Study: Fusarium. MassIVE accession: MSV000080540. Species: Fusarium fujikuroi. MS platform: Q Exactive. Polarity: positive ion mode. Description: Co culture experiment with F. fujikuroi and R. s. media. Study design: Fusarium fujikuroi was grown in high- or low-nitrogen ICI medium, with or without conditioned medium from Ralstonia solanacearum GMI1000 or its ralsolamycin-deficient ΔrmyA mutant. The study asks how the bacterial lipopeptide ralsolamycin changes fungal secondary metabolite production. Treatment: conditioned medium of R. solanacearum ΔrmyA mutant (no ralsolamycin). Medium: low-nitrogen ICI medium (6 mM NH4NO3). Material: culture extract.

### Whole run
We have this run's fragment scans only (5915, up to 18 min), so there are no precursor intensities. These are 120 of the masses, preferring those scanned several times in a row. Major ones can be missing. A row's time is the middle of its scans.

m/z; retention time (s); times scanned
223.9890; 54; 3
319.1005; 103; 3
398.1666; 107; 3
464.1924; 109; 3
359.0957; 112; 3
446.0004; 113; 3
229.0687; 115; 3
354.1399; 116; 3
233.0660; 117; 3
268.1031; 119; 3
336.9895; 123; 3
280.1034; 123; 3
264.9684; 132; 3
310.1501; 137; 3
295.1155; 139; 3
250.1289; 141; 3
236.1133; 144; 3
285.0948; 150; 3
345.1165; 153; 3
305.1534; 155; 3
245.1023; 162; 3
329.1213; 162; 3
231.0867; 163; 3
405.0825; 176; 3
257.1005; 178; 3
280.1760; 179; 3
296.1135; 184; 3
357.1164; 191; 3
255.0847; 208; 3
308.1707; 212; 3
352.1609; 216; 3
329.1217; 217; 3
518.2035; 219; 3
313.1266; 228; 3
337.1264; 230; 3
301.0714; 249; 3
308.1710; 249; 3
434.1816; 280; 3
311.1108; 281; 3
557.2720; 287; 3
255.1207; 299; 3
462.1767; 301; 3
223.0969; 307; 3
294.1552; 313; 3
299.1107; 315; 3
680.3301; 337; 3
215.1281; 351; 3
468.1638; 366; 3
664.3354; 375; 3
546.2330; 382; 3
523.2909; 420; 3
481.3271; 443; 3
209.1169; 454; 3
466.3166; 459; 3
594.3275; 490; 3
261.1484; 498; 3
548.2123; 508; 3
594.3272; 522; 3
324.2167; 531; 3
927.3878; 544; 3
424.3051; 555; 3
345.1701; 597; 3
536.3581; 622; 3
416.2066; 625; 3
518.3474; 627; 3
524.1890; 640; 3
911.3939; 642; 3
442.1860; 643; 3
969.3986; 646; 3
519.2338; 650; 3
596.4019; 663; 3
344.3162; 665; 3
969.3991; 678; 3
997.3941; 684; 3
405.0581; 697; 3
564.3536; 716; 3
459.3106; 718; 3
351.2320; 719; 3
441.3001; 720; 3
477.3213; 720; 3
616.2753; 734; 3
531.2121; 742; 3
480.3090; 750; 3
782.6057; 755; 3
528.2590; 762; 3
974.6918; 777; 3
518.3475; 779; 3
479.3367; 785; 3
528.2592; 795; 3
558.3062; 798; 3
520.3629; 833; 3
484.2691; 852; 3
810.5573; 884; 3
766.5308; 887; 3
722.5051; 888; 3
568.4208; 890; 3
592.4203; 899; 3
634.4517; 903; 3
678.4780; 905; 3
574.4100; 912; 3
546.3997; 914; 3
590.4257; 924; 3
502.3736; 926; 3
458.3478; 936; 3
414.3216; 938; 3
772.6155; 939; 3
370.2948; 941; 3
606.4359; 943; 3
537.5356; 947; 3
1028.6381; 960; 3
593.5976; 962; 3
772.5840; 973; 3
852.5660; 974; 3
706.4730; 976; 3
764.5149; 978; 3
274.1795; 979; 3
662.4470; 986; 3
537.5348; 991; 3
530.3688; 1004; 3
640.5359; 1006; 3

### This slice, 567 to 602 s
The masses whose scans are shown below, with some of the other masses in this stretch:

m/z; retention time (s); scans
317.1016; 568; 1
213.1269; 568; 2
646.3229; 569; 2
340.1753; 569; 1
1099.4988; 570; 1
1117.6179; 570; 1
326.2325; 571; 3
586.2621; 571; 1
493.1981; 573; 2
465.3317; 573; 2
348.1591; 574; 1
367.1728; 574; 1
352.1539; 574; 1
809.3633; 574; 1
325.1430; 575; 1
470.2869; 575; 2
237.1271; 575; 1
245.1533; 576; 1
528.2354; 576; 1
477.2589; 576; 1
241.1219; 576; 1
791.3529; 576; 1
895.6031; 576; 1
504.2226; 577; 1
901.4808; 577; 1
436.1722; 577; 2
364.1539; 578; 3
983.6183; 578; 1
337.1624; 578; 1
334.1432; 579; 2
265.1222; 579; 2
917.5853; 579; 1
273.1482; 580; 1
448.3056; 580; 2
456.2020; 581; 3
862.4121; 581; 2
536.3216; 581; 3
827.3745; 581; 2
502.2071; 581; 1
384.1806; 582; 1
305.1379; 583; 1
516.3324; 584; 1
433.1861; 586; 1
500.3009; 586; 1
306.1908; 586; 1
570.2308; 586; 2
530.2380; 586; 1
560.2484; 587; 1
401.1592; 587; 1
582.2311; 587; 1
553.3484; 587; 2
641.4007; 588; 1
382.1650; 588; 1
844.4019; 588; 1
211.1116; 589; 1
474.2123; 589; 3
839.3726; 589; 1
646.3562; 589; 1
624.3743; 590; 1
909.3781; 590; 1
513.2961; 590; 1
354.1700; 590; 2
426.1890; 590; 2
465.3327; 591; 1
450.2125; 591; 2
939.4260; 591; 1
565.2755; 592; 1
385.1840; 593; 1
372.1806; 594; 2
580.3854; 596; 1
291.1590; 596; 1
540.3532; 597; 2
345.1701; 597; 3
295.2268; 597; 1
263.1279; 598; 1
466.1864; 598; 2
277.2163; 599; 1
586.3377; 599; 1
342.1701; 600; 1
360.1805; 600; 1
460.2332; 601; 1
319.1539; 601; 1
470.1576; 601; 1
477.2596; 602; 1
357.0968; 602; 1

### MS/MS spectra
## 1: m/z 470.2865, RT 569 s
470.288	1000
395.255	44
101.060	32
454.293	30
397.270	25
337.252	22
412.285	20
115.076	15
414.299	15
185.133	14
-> Likely formula C26H41NO5 ([M+Na]+, ion C26H41NNaO5+). Likely class: Steroids and steroid derivatives. A better scan would help confirm this.
Peak formulas, by exact mass:
  101.060 C5H9O2+
  115.076 C6H11O2+
  185.133 C14H17+
  414.299 C24H41NNaO3+ (C2O2 lost)
  470.288 precursor

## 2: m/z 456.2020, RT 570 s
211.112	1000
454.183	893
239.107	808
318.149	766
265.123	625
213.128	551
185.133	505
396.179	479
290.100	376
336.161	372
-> Likely formula C25H29NO7 ([M+H]+, ion C25H30NO7+).
Peak formulas, by exact mass:
  185.133 C14H17+
  211.112 C15H15O+
  213.128 C15H17O+
  239.107 C16H15O2+
  265.123 C18H17O2+
  318.149 C21H20NO2+
  336.161 C21H22NO3+

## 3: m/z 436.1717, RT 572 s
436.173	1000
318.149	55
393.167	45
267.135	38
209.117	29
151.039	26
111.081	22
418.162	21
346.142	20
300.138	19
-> Likely formula C23H27NO6 ([M+Na]+, ion C23H27NNaO6+). This ion alone may not settle the call.
Peak formulas, by exact mass:
  111.081 C7H11O+
  151.039 C8H7O3+
  300.138 C19H19NNaO+
  318.149 C21H20NO2+
  346.142 C20H21NNaO3+ (C3H6O3 lost)
  393.167 C22H26NaO5+ (HNCO lost)
  436.173 precursor

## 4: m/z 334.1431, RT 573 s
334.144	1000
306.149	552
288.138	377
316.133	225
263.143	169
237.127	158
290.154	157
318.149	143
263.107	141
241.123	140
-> Ion formula C21H20NO3+; adduct and structure open.
Peak formulas, by exact mass:
  237.127 C17H17O+ (C4H3NO2 lost)
  241.123 C16H17O2+ (C5H3NO lost)
  263.107 C18H15O2+ (C3H5NO lost)
  288.138 C20H18NO+ (CH2O2 lost)
  290.154 C20H20NO+ (CO2 lost)
  306.149 C20H20NO2+ (CO lost)
  316.133 C21H18NO2+ (H2O lost)
  334.144 precursor

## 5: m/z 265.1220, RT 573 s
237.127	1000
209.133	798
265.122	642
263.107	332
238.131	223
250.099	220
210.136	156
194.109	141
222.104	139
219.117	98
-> Ion formula C18H17O2+; adduct and structure open.
Peak formulas, by exact mass:
  194.109 C15H14+•
  209.133 C16H17+ (C2O2 lost)
  219.117 C17H15+ (CH2O2 lost)
  222.104 C16H14O+•
  237.127 C17H17O+ (CO lost)
  250.099 C17H14O2+•
  265.122 precursor

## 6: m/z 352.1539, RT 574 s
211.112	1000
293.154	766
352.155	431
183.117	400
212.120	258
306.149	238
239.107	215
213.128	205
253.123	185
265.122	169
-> Ion formula C21H22NO4+; adduct and structure open.
Peak formulas, by exact mass:
  183.117 C14H15+
  211.112 C15H15O+
  212.120 C15H16O+•
  213.128 C15H17O+
  239.107 C16H15O2+
  253.123 C17H17O2+ (C4H5NO2 lost)
  293.154 C20H21O2+ (CHNO2 lost)
  306.149 C20H20NO2+ (CH2O2 lost)
  352.155 precursor

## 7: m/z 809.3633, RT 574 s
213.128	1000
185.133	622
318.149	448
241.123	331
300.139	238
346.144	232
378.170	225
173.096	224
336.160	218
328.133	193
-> No confident formula. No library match.

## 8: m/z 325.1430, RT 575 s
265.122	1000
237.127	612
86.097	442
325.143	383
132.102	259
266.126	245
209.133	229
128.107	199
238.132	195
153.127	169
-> Precursor loses C2H4O2 to 265.122. Low-mass fragments fit 132.102 C6H14NO2+, 128.107 C7H14NO+, 86.097 C5H12N+. Possible markers: 86.097 (leucine or isoleucine immonium). Formula candidates: C12H25N2O6S+, score 0.11. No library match.

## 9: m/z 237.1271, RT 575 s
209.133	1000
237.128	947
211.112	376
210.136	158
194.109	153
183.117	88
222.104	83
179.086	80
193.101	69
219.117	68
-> Ion formula probably C17H17O+.
Peak formulas, by exact mass:
  179.086 C14H11+ (C3H6O lost)
  183.117 C14H15+ (C3H2O lost)
  193.101 C15H13+ (C2H4O lost)
  194.109 C15H14+•
  209.133 C16H17+ (CO lost)
  211.112 C15H15O+ (C2H2 lost)
  219.117 C17H15+ (H2O lost)
  237.128 precursor

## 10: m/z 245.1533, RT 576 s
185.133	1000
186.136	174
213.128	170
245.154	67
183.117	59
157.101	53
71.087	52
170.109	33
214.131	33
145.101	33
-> Ion formula C16H21O2+; adduct and structure open.
Peak formulas, by exact mass:
  71.087 C5H11+
  157.101 C12H13+ (C4H8O2 lost)
  183.117 C14H15+ (C2H6O2 lost)
  185.133 C14H17+ (C2H4O2 lost)
  213.128 C15H17O+ (CH4O lost)
  245.154 precursor

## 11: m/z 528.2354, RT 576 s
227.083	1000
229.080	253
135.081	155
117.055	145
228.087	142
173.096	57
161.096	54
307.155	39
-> Ion formula probably C26H39ClNO8+. Likely class: Benzene and substituted derivatives.
Peak formulas, by exact mass:
  117.055 C5H9O3+
  135.081 C9H11O+
  161.096 C11H13O+
  173.096 C12H13O+
  227.083 C12H16ClO2+

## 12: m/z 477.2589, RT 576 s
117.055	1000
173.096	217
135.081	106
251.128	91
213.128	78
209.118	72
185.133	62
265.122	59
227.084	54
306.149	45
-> Low-mass fragments fit 135.081 C9H11O+, 117.055 C5H9O3+. No confident formula. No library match.

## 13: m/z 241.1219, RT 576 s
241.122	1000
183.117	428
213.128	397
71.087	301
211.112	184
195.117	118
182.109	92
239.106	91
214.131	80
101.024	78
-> Ion formula C16H17O2+; adduct and structure open.
Peak formulas, by exact mass:
  71.087 C5H11+
  182.109 C14H14+•
  183.117 C14H15+ (C2H2O2 lost)
  195.117 C15H15+ (CH2O2 lost)
  211.112 C15H15O+ (CH2O lost)
  213.128 C15H17O+ (CO lost)
  241.122 precursor

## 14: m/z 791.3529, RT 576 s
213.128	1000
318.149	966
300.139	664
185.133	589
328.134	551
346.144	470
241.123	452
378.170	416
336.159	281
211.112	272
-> No confident formula. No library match.

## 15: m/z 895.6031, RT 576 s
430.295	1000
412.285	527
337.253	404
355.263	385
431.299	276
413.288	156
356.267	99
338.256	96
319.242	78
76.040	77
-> Ion formula C52H83N2O10+; adduct and structure open. Likely class: Steroids and steroid derivatives.
Peak formulas, by exact mass:
  76.040 C2H6NO2+
  319.242 C24H31+
  337.253 C24H33O+
  355.263 C24H35O2+
  412.285 C26H38NO3+
  430.295 C26H40NO4+

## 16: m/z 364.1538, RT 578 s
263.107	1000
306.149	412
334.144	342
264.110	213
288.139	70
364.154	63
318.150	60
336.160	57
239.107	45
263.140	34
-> Ion formula C22H22NO4+; adduct and structure open.
Peak formulas, by exact mass:
  239.107 C16H15O2+
  263.107 C18H15O2+
  288.139 C20H18NO+ (C2H4O3 lost)
  306.149 C20H20NO2+ (C2H2O2 lost)
  318.150 C21H20NO2+ (CH2O2 lost)
  334.144 C21H20NO3+ (CH2O lost)
  336.160 C21H22NO3+ (CO lost)
  364.154 precursor

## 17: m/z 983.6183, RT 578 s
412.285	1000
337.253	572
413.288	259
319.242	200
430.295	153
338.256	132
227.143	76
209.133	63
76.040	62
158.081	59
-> Low-mass fragments fit 158.081 C7H12NO3+, 76.040 C2H6NO2+. No confident formula. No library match.

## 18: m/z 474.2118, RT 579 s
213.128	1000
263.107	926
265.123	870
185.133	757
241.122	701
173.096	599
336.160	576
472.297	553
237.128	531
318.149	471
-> Likely formula C25H31NO8 ([M+H]+, ion C25H32NO8+).
Peak formulas, by exact mass:
  173.096 C12H13O+
  185.133 C14H17+
  213.128 C15H17O+
  237.128 C17H17O+
  241.122 C16H17O2+
  263.107 C18H15O2+
  265.123 C18H17O2+
  318.149 C18H22O5+•
  336.160 C21H22NO3+

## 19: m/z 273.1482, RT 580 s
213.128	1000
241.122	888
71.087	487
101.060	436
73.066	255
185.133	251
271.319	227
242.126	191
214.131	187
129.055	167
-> Ion formula C17H21O3+; adduct and structure open.
Peak formulas, by exact mass:
  71.087 C5H11+
  73.066 C4H9O+
  101.060 C5H9O2+
  129.055 C6H9O3+
  185.133 C14H17+ (C3H4O3 lost)
  213.128 C15H17O+ (C2H4O2 lost)
  241.122 C16H17O2+ (CH4O lost)

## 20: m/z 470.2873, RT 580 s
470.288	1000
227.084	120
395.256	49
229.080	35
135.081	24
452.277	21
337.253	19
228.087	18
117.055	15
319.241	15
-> Likely formula C26H41NO5 ([M+Na]+, ion C26H41NNaO5+). Likely class: Steroids and steroid derivatives.
Peak formulas, by exact mass:
  117.055 C5H9O3+
  135.081 C9H11O+
  337.253 C24H33O+
  395.256 C24H36NaO3+ (C2H5NO2 lost)
  452.277 C26H39NNaO4+ (H2O lost)
  470.288 precursor

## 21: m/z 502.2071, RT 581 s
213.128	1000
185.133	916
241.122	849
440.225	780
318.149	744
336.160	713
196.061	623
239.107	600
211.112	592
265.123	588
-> Likely formula C26H31NO9 ([M+H]+, ion C26H32NO9+).
Peak formulas, by exact mass:
  185.133 C14H17+
  196.061 C9H10NO4+
  211.112 C15H15O+
  213.128 C15H17O+
  239.107 C16H15O2+
  241.122 C16H17O2+
  265.123 C18H17O2+
  318.149 C21H20NO2+
  336.160 C21H22NO3+

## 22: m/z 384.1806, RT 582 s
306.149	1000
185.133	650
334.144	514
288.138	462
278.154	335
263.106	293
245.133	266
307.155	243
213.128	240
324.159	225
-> Likely formula C22H25NO5 ([M+H]+, ion C22H26NO5+).
Peak formulas, by exact mass:
  185.133 C14H17+
  213.128 C15H17O+
  245.133 C19H17+
  278.154 C19H20NO+
  288.138 C20H18NO+
  306.149 C20H20NO2+ (C2H6O3 lost)
  334.144 C21H20NO3+

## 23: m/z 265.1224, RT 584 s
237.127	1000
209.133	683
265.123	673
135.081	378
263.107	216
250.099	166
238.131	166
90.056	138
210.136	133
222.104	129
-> Ion formula C18H17O2+; adduct and structure open.
Peak formulas, by exact mass:
  135.081 C9H11O+
  209.133 C16H17+ (C2O2 lost)
  222.104 C16H14O+•
  237.127 C17H17O+ (CO lost)
  250.099 C17H14O2+•
  265.123 precursor

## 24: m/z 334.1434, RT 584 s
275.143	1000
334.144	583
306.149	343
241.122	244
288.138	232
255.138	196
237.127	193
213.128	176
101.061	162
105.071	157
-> Ion formula probably C21H20NO3+.
Peak formulas, by exact mass:
  101.061 C5H9O2+
  105.071 C8H9+
  213.128 C15H17O+
  237.127 C17H17O+ (C4H3NO2 lost)
  275.143 C20H19O+ (CHNO2 lost)
  288.138 C20H18NO+ (CH2O2 lost)
  306.149 C20H20NO2+ (CO lost)
  334.144 precursor

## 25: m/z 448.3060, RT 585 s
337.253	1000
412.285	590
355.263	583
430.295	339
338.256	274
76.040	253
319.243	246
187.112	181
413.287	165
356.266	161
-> Likely formula C26H41NO5 ([M+H]+, ion C26H42NO5+). Likely class: Steroids and steroid derivatives.
Ranked candidates for C26H41NO5 [M+H]+:
  CC(CCC(=O)NCC(=O)O)C1CCC2C3CCC4CC(=O)CCC4(C)C3CC(O)C12C (in silico) (10%)
  none of these (90%)
Peak formulas, by exact mass:
  76.040 C2H6NO2+
  187.112 C13H15O+
  319.243 C24H31+
  337.253 C24H33O+
  355.263 C24H35O2+ (C2H7NO3 lost)
  412.285 C26H38NO3+ (2 H2O lost)
  430.295 C26H40NO4+ (H2O lost)

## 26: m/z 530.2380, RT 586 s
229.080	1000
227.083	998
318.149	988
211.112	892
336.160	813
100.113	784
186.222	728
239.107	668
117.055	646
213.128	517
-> Ion formula C28H36NO9+; adduct and structure open. This ion alone may not settle the call.
Peak formulas, by exact mass:
  100.113 C6H14N+
  117.055 C5H9O3+
  186.222 C12H28N+
  211.112 C15H15O+
  213.128 C15H17O+
  239.107 C16H15O2+
  318.149 C21H20NO2+
  336.160 C21H22NO3+

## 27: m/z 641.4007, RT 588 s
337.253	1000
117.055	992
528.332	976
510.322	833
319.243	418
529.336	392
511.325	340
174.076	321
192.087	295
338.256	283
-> Likely formula C33H53NO10 ([M+NH4]+, ion C33H57N2O10+).
Peak formulas, by exact mass:
  117.055 C5H9O3+
  174.076 C7H12NO4+
  192.087 C7H14NO5+
  319.243 C24H31+
  337.253 C24H33O+
  510.322 C31H44NO5+
  528.332 C31H46NO6+

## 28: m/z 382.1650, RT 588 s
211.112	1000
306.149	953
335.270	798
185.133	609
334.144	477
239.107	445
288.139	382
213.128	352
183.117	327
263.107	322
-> Ion formula C22H24NO5+; adduct and structure open.
Peak formulas, by exact mass:
  183.117 C14H15+
  185.133 C14H17+
  211.112 C15H15O+
  213.128 C15H17O+
  239.107 C16H15O2+
  263.107 C18H15O2+
  288.139 C20H18NO+ (C2H6O4 lost)
  306.149 C20H20NO2+ (C2H4O3 lost)
  334.144 C21H20NO3+ (CH4O2 lost)

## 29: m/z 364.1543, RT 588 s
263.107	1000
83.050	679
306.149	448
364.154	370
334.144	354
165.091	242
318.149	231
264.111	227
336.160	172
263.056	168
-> Ion formula probably C22H22NO4+.
Peak formulas, by exact mass:
  83.050 C5H7O+
  165.091 C10H13O2+
  263.107 C18H15O2+
  306.149 C20H20NO2+ (C2H2O2 lost)
  318.149 C21H20NO2+ (CH2O2 lost)
  334.144 C21H20NO3+ (CH2O lost)
  336.160 C21H22NO3+ (CO lost)
  364.154 precursor

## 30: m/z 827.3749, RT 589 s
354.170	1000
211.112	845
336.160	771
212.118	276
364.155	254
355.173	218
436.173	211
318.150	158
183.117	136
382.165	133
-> Ion formula C46H55N2O12+; adduct and structure open.
Peak formulas, by exact mass:
  183.117 C14H15+
  211.112 C15H15O+
  318.150 C21H20NO2+
  336.160 C21H22NO3+
  354.170 C21H24NO4+
  364.155 C22H22NO4+
  382.165 C19H26O8+•
  436.173 C22H28O9+•

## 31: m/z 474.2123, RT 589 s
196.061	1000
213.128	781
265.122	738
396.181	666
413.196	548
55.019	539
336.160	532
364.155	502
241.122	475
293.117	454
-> Likely formula C25H31NO8 ([M+H]+, ion C25H32NO8+).
Peak formulas, by exact mass:
  55.019 C3H3O+
  196.061 C9H10NO4+
  213.128 C15H17O+
  241.122 C16H17O2+
  265.122 C18H17O2+
  293.117 C19H17O3+
  336.160 C21H22NO3+
  364.155 C22H22NO4+
  396.181 C23H26NO5+ (C2H6O3 lost)
  413.196 C24H29O6+ (CH3NO2 lost)

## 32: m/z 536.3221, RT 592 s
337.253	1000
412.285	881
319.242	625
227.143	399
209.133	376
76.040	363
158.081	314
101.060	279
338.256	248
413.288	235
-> Low-mass fragments fit 101.060 C5H9O2+. No confident formula. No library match.

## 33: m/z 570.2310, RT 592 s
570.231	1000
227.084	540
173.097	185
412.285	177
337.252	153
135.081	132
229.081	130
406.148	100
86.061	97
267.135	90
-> Likely formula C28H37NO10 ([M+Na]+, ion C28H37NNaO10+). This ion alone may not settle the call.
Peak formulas, by exact mass:
  86.061 C4H8NO+
  135.081 C9H11O+
  173.097 C12H13O+
  267.135 C16H20NaO2+
  406.148 C18H25NNaO8+
  570.231 precursor

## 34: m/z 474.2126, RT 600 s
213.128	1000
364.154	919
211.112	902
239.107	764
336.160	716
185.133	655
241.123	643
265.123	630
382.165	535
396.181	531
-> Likely formula C25H31NO8 ([M+H]+, ion C25H32NO8+).
Peak formulas, by exact mass:
  185.133 C14H17+
  211.112 C15H15O+
  213.128 C15H17O+
  239.107 C16H15O2+
  241.123 C16H17O2+
  265.123 C18H17O2+
  336.160 C21H22NO3+
  364.154 C22H22NO4+
  382.165 C22H24NO5+ (C3H8O3 lost)
  396.181 C23H26NO5+ (C2H6O3 lost)

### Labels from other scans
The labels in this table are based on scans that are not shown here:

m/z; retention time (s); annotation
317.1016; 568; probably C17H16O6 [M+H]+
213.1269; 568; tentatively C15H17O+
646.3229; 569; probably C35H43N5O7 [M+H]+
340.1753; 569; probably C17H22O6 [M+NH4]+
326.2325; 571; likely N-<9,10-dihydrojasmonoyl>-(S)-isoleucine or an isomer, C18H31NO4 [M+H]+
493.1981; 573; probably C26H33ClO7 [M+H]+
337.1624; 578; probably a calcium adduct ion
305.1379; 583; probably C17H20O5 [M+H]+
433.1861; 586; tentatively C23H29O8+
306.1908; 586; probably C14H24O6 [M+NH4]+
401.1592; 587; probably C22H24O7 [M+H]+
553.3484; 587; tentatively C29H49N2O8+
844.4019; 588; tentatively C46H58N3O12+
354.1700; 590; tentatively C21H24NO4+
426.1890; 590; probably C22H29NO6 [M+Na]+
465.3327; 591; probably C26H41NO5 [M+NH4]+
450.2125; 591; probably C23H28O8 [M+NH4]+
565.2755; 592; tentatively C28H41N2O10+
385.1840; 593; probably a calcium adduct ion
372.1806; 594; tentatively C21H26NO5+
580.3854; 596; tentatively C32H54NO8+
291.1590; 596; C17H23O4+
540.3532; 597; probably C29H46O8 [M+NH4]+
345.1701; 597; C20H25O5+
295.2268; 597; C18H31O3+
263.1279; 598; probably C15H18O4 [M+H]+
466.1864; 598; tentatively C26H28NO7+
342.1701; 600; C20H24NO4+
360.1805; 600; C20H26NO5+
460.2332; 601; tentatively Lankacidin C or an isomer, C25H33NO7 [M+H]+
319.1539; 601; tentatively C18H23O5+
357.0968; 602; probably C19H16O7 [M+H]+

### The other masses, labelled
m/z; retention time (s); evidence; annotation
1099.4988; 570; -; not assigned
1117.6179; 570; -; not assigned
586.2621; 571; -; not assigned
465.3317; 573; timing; probably [M+NH4]+ of the molecule that gives 470.2869 (C26H41NO5)
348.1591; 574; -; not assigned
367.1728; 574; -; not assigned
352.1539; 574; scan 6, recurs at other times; C21H22NO4+ (perhaps background, or a peak's tail)
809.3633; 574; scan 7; not assigned
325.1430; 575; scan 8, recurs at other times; not assigned (perhaps background, or a peak's tail)
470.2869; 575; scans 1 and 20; probably C26H41NO5 [M+Na]+
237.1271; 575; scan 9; tentatively C17H17O+
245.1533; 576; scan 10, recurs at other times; C16H21O2+ (perhaps background, or a peak's tail)
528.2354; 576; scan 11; tentatively C26H39ClNO8+
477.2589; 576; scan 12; not assigned
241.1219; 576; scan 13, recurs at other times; C16H17O2+ (perhaps background, or a peak's tail)
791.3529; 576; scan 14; not assigned
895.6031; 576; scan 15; C52H83N2O10+
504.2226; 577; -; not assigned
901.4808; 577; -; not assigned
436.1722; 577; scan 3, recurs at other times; probably C23H27NO6 [M+Na]+ (perhaps background, or a peak's tail)
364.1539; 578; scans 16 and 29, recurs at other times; C22H22NO4+ (perhaps background, or a peak's tail)
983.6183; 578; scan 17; not assigned
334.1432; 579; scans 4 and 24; C21H20NO3+
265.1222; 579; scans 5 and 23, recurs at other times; C18H17O2+ (perhaps background, or a peak's tail)
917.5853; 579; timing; probably [2M+Na]+ of the molecule that gives 470.2869 (C26H41NO5)
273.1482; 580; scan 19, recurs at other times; C17H21O3+ (perhaps background, or a peak's tail)
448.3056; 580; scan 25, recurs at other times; probably C26H41NO5 [M+H]+ (perhaps background, or a peak's tail)
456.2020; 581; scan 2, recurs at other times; probably C25H29NO7 [M+H]+ (perhaps background, or a peak's tail)
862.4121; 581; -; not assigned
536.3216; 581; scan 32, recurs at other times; not assigned (perhaps background, or a peak's tail)
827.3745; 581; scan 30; C46H55N2O12+
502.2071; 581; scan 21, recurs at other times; probably C26H31NO9 [M+H]+ (perhaps background, or a peak's tail)
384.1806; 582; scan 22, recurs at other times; probably C22H25NO5 [M+H]+ (perhaps background, or a peak's tail)
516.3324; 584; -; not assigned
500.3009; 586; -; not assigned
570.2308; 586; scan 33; probably C28H37NO10 [M+Na]+
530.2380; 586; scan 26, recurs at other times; probably C28H36NO9+ (perhaps background, or a peak's tail)
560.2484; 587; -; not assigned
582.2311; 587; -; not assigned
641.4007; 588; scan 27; probably C33H53NO10 [M+NH4]+
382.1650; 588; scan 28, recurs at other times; C22H24NO5+ (perhaps background, or a peak's tail)
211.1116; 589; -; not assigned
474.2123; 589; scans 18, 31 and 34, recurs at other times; probably C25H31NO8 [M+H]+ (perhaps background, or a peak's tail)
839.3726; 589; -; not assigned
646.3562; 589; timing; probably [M+Na]+ of the molecule that gives 641.4007 (C33H53NO10)
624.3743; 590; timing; probably [M+H]+ of the molecule that gives 641.4007 (C33H53NO10)
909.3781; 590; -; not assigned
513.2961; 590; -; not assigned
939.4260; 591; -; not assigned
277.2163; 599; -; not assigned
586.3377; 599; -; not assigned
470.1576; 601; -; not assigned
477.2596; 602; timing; probably [M+NH4]+ of the molecule that gives 460.2332 (tentatively Lankacidin C or an isomer)

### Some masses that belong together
- At 575 s, 3 masses probably come from one molecule, C26H41NO5: 470.2869 [M+Na]+, 465.3317 [M+NH4]+ and 917.5853 [2M+Na]+.
- At 588 s, 3 masses probably come from one molecule, C33H53NO10: 641.4007 [M+NH4]+, 624.3743 [M+H]+ and 646.3562 [M+Na]+.
- At 601 s, 2 masses probably come from one molecule, tentatively Lankacidin C or an isomer (C25H33NO7): 460.2332 [M+H]+ and 477.2596 [M+NH4]+.